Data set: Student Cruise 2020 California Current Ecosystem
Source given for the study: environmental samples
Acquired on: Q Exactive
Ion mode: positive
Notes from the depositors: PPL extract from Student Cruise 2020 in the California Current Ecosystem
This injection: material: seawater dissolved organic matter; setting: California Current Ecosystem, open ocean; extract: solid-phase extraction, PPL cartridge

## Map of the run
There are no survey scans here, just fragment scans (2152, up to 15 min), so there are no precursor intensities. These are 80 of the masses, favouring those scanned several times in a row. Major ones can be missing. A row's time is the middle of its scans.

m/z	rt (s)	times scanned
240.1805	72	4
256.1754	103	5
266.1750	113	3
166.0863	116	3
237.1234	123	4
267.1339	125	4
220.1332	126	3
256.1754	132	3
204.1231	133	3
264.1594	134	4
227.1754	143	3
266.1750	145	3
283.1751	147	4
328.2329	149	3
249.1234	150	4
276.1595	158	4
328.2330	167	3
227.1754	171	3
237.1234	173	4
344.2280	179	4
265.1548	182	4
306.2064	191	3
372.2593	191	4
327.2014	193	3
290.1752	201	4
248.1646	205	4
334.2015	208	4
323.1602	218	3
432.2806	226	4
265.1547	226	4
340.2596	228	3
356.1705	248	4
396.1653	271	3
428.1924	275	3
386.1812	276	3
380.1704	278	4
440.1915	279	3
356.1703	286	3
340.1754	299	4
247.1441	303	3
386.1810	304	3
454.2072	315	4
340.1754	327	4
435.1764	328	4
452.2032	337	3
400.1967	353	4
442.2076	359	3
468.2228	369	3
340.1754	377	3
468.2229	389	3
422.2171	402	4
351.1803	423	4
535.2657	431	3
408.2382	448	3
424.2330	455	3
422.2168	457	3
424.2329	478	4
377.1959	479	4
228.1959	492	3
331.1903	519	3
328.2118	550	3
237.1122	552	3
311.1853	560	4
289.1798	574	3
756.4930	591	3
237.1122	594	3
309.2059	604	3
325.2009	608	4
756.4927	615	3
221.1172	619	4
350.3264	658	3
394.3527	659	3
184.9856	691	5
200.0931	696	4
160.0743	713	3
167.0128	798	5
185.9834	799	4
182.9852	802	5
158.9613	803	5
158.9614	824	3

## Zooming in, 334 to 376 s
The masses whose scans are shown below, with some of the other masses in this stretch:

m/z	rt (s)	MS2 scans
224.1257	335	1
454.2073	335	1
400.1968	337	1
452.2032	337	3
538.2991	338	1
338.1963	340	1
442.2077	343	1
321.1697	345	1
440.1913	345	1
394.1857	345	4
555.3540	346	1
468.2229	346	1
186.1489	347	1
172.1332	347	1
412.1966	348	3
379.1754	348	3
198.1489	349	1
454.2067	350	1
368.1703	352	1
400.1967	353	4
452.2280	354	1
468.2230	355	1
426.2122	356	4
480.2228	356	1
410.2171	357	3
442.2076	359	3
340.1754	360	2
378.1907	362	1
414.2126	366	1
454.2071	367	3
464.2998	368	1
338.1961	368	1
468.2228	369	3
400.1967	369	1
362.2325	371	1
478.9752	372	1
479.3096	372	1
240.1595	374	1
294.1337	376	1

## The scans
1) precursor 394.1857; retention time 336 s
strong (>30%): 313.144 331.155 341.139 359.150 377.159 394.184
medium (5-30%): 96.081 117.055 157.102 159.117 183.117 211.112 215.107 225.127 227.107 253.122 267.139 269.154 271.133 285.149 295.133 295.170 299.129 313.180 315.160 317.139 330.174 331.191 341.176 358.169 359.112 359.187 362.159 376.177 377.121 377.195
The ion is C20H28NO7+.
Peak formulas, by exact mass:
- 117.055: C5H9O3+
- 157.102: C12H13+
- 159.117: C12H15+
- 183.117: C14H15+
- 211.112: C15H15O+
- 215.107: C14H15O2+
- 225.127: C16H17O+
- 227.107: C15H15O2+
- 267.139: C18H19O2+
- 269.154: C18H21O2+
- 271.133: C17H19O3+
- 285.149: C18H21O3+
- 295.133: C19H19O3+
- 299.129: C18H19O4+
- 313.144: C19H21O4+
- 315.160: C19H23O4+
- 317.139: C18H21O5+
- 331.155: C19H23O5+
- 341.139: C20H21O5+
- 359.150: C20H23O6+
- 376.177: C20H26NO6+
- 394.184: precursor

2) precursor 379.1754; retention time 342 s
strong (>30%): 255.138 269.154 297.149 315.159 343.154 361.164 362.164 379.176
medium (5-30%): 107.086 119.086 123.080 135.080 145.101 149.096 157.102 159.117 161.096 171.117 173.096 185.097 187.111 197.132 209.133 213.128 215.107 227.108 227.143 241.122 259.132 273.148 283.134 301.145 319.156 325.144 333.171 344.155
Ion C20H27O7+, likely [M+H]+ of C20H26O7; structure open.
Peak formulas, by exact mass:
- 107.086: C8H11+
- 119.086: C9H11+
- 123.080: C8H11O+
- 135.080: C9H11O+
- 145.101: C11H13+
- 149.096: C10H13O+
- 157.102: C12H13+
- 159.117: C12H15+
- 161.096: C11H13O+
- 171.117: C13H15+
- 173.096: C12H13O+
- 185.097: C13H13O+
- 197.132: C15H17+
- 209.133: C16H17+
- 213.128: C15H17O+
- 215.107: C14H15O2+
- 227.108: C15H15O2+
- 227.143: C16H19O+
- 241.122: C16H17O2+
- 255.138: C17H19O2+
- 269.154: C18H21O2+
- 283.134: C18H19O3+
- 301.145: C18H21O4+
- 315.159: C19H23O4+
- 319.156: C18H23O5+
- 325.144: C20H21O4+
- 333.171: C19H25O5+
- 343.154: C20H23O5+
- 379.176: precursor

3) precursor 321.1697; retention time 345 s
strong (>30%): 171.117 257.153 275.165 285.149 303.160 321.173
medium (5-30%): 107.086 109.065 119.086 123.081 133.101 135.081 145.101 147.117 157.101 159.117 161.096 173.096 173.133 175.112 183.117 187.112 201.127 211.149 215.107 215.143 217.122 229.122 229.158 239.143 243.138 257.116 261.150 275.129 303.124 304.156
Ion C18H25O5+, likely [M+H]+ of C18H24O5; structure open.
Peak formulas, by exact mass:
- 107.086: C8H11+
- 109.065: C7H9O+
- 119.086: C9H11+
- 123.081: C8H11O+
- 133.101: C10H13+
- 135.081: C9H11O+
- 145.101: C11H13+
- 147.117: C11H15+
- 157.101: C12H13+
- 159.117: C12H15+
- 161.096: C11H13O+
- 171.117: C13H15+
- 173.096: C12H13O+
- 173.133: C13H17+
- 175.112: C12H15O+
- 183.117: C14H15+
- 187.112: C13H15O+
- 201.127: C14H17O+
- 211.149: C16H19+
- 215.107: C14H15O2+
- 217.122: C14H17O2+
- 229.122: C15H17O2+
- 261.150: C16H21O3+
- 275.129: C16H19O4+
- 275.165: C17H23O3+
- 285.149: C18H21O3+
- 303.160: C18H23O4+
- 321.173: precursor

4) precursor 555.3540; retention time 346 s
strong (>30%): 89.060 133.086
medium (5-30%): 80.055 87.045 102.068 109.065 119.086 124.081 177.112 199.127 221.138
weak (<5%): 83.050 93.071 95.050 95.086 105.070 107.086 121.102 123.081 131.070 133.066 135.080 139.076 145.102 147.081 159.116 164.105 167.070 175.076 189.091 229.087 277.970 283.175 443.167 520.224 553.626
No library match. No formula scored well. By mass alone: 133.086 C6H13O3+, 119.086 C9H11+, 109.065 C7H9O+, 89.060 C4H9O2+, 87.045 C4H7O2+.

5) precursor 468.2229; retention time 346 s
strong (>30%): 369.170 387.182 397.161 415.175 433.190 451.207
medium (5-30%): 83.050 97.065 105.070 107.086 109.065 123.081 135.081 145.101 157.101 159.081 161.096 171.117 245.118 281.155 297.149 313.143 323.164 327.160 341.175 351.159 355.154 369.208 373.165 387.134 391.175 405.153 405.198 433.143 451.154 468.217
Ion C23H34NO9+, likely [M+NH4]+ of C23H30O9; structure open.
Peak formulas, by exact mass:
- 83.050: C5H7O+
- 97.065: C6H9O+
- 105.070: C8H9+
- 107.086: C8H11+
- 109.065: C7H9O+
- 123.081: C8H11O+
- 135.081: C9H11O+
- 145.101: C11H13+
- 157.101: C12H13+
- 159.081: C11H11O+
- 161.096: C11H13O+
- 171.117: C13H15+
- 245.118: C15H17O3+
- 327.160: C20H23O4+
- 341.175: C21H25O4+
- 351.159: C22H23O4+
- 355.154: C21H23O5+
- 369.170: C22H25O5+
- 373.165: C21H25O6+
- 387.182: C22H27O6+

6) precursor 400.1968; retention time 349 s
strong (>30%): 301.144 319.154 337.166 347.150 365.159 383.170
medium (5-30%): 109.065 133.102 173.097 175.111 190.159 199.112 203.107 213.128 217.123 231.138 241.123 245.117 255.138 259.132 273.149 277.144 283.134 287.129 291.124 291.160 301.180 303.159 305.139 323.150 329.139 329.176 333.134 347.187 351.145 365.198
The ion is C19H30NO8+.
Peak formulas, by exact mass:
- 109.065: C7H9O+
- 133.102: C10H13+
- 173.097: C12H13O+
- 190.159: C13H20N+
- 199.112: C14H15O+
- 203.107: C13H15O2+
- 213.128: C15H17O+
- 217.123: C14H17O2+
- 231.138: C15H19O2+
- 241.123: C16H17O2+
- 255.138: C17H19O2+
- 273.149: C17H21O3+
- 277.144: C16H21O4+
- 283.134: C18H19O3+
- 287.129: C17H19O4+
- 291.124: C16H19O5+
- 291.160: C17H23O4+
- 301.144: C18H21O4+
- 305.139: C17H21O5+
- 319.154: C18H23O5+
- 323.150: C17H23O6+
- 329.139: C19H21O5+
- 333.134: C18H21O6+
- 337.166: C18H25O6+
- 347.150: C19H23O6+
- 351.145: C18H23O7+
- 383.170: C19H27O8+

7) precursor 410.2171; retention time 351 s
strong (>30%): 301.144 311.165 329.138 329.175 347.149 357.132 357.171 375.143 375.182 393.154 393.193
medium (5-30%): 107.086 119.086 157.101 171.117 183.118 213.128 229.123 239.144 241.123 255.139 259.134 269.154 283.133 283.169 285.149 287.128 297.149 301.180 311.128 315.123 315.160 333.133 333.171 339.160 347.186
Ion C21H32NO7+, likely [M+NH4]+ of C21H28O7; structure open.
Peak formulas, by exact mass:
- 107.086: C8H11+
- 119.086: C9H11+
- 157.101: C12H13+
- 171.117: C13H15+
- 183.118: C14H15+
- 213.128: C15H17O+
- 229.123: C15H17O2+
- 259.134: C16H19O3+
- 269.154: C18H21O2+
- 283.133: C18H19O3+
- 283.169: C19H23O2+
- 285.149: C18H21O3+
- 297.149: C19H21O3+
- 301.144: C18H21O4+
- 311.128: C19H19O4+
- 311.165: C20H23O3+
- 315.123: C18H19O5+
- 315.160: C19H23O4+
- 329.175: C20H25O4+
- 333.133: C18H21O6+
- 333.171: C19H25O5+
- 339.160: C21H23O4+
- 347.149: C19H23O6+
- 347.186: C20H27O5+
- 357.171: C21H25O5+
- 375.182: C21H27O6+
- 393.193: C21H29O7+

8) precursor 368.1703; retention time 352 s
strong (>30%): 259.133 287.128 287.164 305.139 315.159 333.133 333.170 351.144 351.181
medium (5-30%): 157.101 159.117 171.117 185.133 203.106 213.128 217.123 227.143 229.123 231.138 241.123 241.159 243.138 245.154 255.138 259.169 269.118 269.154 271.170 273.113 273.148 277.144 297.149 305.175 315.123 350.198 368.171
Ion C18H26NO7+, likely [M+NH4]+ of C18H22O7; structure open.

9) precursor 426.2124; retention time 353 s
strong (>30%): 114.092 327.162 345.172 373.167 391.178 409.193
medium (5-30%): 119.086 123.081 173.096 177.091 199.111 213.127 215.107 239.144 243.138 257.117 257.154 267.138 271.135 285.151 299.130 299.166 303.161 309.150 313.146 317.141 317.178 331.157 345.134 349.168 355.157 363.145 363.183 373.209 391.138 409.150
The ion is C21H32NO8+.

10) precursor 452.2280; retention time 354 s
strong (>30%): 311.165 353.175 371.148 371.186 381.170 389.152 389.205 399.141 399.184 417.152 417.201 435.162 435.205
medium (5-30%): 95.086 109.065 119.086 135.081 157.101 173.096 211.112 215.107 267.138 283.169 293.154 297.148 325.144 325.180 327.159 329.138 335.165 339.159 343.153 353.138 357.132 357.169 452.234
The ion is C23H34NO8+.

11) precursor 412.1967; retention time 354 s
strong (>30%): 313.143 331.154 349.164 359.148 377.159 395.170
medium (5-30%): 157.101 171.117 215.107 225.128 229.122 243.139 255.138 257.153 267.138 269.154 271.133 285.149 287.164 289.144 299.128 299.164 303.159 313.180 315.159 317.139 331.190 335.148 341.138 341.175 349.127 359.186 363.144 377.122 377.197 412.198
Ion C20H30NO8+, likely [M+NH4]+ of C20H26O8; structure open.

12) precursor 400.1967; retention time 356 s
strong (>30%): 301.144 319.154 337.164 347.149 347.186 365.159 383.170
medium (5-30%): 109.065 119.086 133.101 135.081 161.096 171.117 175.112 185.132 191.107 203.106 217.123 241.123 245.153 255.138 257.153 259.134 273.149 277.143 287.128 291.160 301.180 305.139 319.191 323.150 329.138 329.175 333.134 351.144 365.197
Ion C19H30NO8+, likely [M+NH4]+ of C19H26O8; structure open.
Peak formulas, by exact mass:
- 109.065: C7H9O+
- 119.086: C9H11+
- 133.101: C10H13+
- 135.081: C9H11O+
- 161.096: C11H13O+
- 171.117: C13H15+
- 175.112: C12H15O+
- 185.132: C14H17+
- 191.107: C12H15O2+
- 217.123: C14H17O2+
- 241.123: C16H17O2+
- 259.134: C16H19O3+
- 273.149: C17H21O3+
- 287.128: C17H19O4+
- 291.160: C17H23O4+
- 301.144: C18H21O4+
- 305.139: C17H21O5+
- 319.154: C18H23O5+
- 323.150: C17H23O6+
- 333.134: C18H21O6+
- 383.170: C19H27O8+

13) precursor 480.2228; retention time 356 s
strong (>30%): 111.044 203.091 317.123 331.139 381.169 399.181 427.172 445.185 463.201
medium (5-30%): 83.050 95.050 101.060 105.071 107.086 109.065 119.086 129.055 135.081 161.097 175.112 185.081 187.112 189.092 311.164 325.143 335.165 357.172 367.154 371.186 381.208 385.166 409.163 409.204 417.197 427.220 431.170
Tentative composition C24H34NO9+.
Peak formulas, by exact mass:
- 83.050: C5H7O+
- 95.050: C6H7O+
- 101.060: C5H9O2+
- 105.071: C8H9+
- 107.086: C8H11+
- 109.065: C7H9O+
- 111.044: C6H7O2+
- 119.086: C9H11+
- 129.055: C6H9O3+
- 135.081: C9H11O+
- 161.097: C11H13O+
- 175.112: C12H15O+
- 185.081: C9H13O4+
- 187.112: C13H15O+
- 189.092: C12H13O2+
- 311.164: C20H23O3+
- 335.165: C22H23O3+
- 357.172: C21H25O5+
- 371.186: C22H27O5+
- 385.166: C22H25O6+
- 399.181: C23H27O6+
- 427.220: C21H33NO8+•
- 431.170: C23H27O8+

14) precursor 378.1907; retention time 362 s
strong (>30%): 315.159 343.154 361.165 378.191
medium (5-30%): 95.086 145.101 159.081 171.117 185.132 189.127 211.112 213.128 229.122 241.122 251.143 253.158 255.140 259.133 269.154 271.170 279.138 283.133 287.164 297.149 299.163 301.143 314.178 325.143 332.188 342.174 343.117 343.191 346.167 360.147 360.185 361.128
Ion C20H28NO6+, likely [M+NH4]+ of C20H24O6; structure open.
Peak formulas, by exact mass:
- 95.086: C7H11+
- 145.101: C11H13+
- 159.081: C11H11O+
- 171.117: C13H15+
- 185.132: C14H17+
- 189.127: C13H17O+
- 211.112: C15H15O+
- 213.128: C15H17O+
- 229.122: C15H17O2+
- 241.122: C16H17O2+
- 251.143: C18H19O+
- 255.140: C17H19O2+
- 259.133: C16H19O3+
- 269.154: C18H21O2+
- 271.170: C18H23O2+
- 279.138: C19H19O2+
- 287.164: C18H23O3+
- 297.149: C19H21O3+
- 325.143: C20H21O4+
- 332.188: C19H26NO4+
- 346.167: C19H24NO5+
- 361.165: C20H25O6+
- 378.191: precursor

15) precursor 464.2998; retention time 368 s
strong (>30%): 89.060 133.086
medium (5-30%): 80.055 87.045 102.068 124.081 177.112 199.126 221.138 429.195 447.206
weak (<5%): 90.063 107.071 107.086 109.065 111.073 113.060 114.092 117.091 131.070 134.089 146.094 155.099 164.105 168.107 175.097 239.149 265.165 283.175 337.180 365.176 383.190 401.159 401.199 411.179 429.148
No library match. Ranked ion formulas (unconfirmed): C26H42NO6+, score 0.24. By mass alone: 133.086 C6H13O3+, 89.060 C4H9O2+, 87.045 C4H7O2+.

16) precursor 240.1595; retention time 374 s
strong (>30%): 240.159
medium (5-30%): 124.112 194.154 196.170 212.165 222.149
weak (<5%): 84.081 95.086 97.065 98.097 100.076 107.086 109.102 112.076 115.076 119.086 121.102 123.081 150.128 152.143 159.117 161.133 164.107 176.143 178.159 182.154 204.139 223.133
The ion is C13H22NO3+.
Peak formulas, by exact mass:
- 84.081: C5H10N+
- 95.086: C7H11+
- 98.097: C6H12N+
- 100.076: C5H10NO+
- 123.081: C8H11O+
- 124.112: C8H14N+
- 150.128: C10H16N+
- 152.143: C10H18N+
- 176.143: C12H18N+
- 178.159: C12H20N+
- 194.154: C12H20NO+
- 196.170: C12H22NO+
- 204.139: C13H18NO+
- 212.165: C12H22NO2+
- 222.149: C13H20NO2+
- 223.133: C13H19O3+
- 240.159: precursor

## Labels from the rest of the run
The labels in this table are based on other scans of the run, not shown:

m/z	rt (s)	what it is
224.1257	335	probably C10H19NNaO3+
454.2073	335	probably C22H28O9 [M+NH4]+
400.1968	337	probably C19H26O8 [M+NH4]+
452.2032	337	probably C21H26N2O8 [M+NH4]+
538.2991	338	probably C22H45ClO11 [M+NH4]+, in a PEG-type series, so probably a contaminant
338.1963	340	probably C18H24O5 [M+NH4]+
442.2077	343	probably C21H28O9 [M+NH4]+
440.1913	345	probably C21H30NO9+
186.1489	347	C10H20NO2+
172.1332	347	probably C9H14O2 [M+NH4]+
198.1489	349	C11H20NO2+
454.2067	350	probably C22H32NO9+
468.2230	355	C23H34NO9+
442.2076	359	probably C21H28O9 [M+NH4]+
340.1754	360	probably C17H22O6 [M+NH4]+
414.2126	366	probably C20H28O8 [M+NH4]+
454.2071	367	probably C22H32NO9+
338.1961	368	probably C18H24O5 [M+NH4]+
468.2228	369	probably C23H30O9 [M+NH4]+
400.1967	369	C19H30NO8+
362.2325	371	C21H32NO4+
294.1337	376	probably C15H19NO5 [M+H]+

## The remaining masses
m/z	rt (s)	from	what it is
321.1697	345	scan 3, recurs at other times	probably C18H24O5 [M+H]+ (perhaps background, or a peak's tail)
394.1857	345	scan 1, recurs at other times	C20H28NO7+ (perhaps background, or a peak's tail)
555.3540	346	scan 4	unassigned
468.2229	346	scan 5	probably C23H30O9 [M+NH4]+
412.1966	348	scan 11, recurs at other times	probably C20H26O8 [M+NH4]+ (perhaps background, or a peak's tail)
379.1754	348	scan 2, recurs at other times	probably C20H26O7 [M+H]+ (perhaps background, or a peak's tail)
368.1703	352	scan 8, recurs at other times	probably C18H22O7 [M+NH4]+ (perhaps background, or a peak's tail)
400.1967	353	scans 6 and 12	probably C19H26O8 [M+NH4]+
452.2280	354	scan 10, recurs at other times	probably C23H34NO8+ (perhaps background, or a peak's tail)
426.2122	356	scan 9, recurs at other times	probably C21H32NO8+ (perhaps background, or a peak's tail)
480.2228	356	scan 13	tentatively C24H34NO9+
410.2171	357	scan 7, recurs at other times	probably C21H28O7 [M+NH4]+ (perhaps background, or a peak's tail)
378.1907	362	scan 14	probably C20H24O6 [M+NH4]+
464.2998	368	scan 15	unassigned
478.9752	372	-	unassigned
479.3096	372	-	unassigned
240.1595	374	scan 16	C13H22NO3+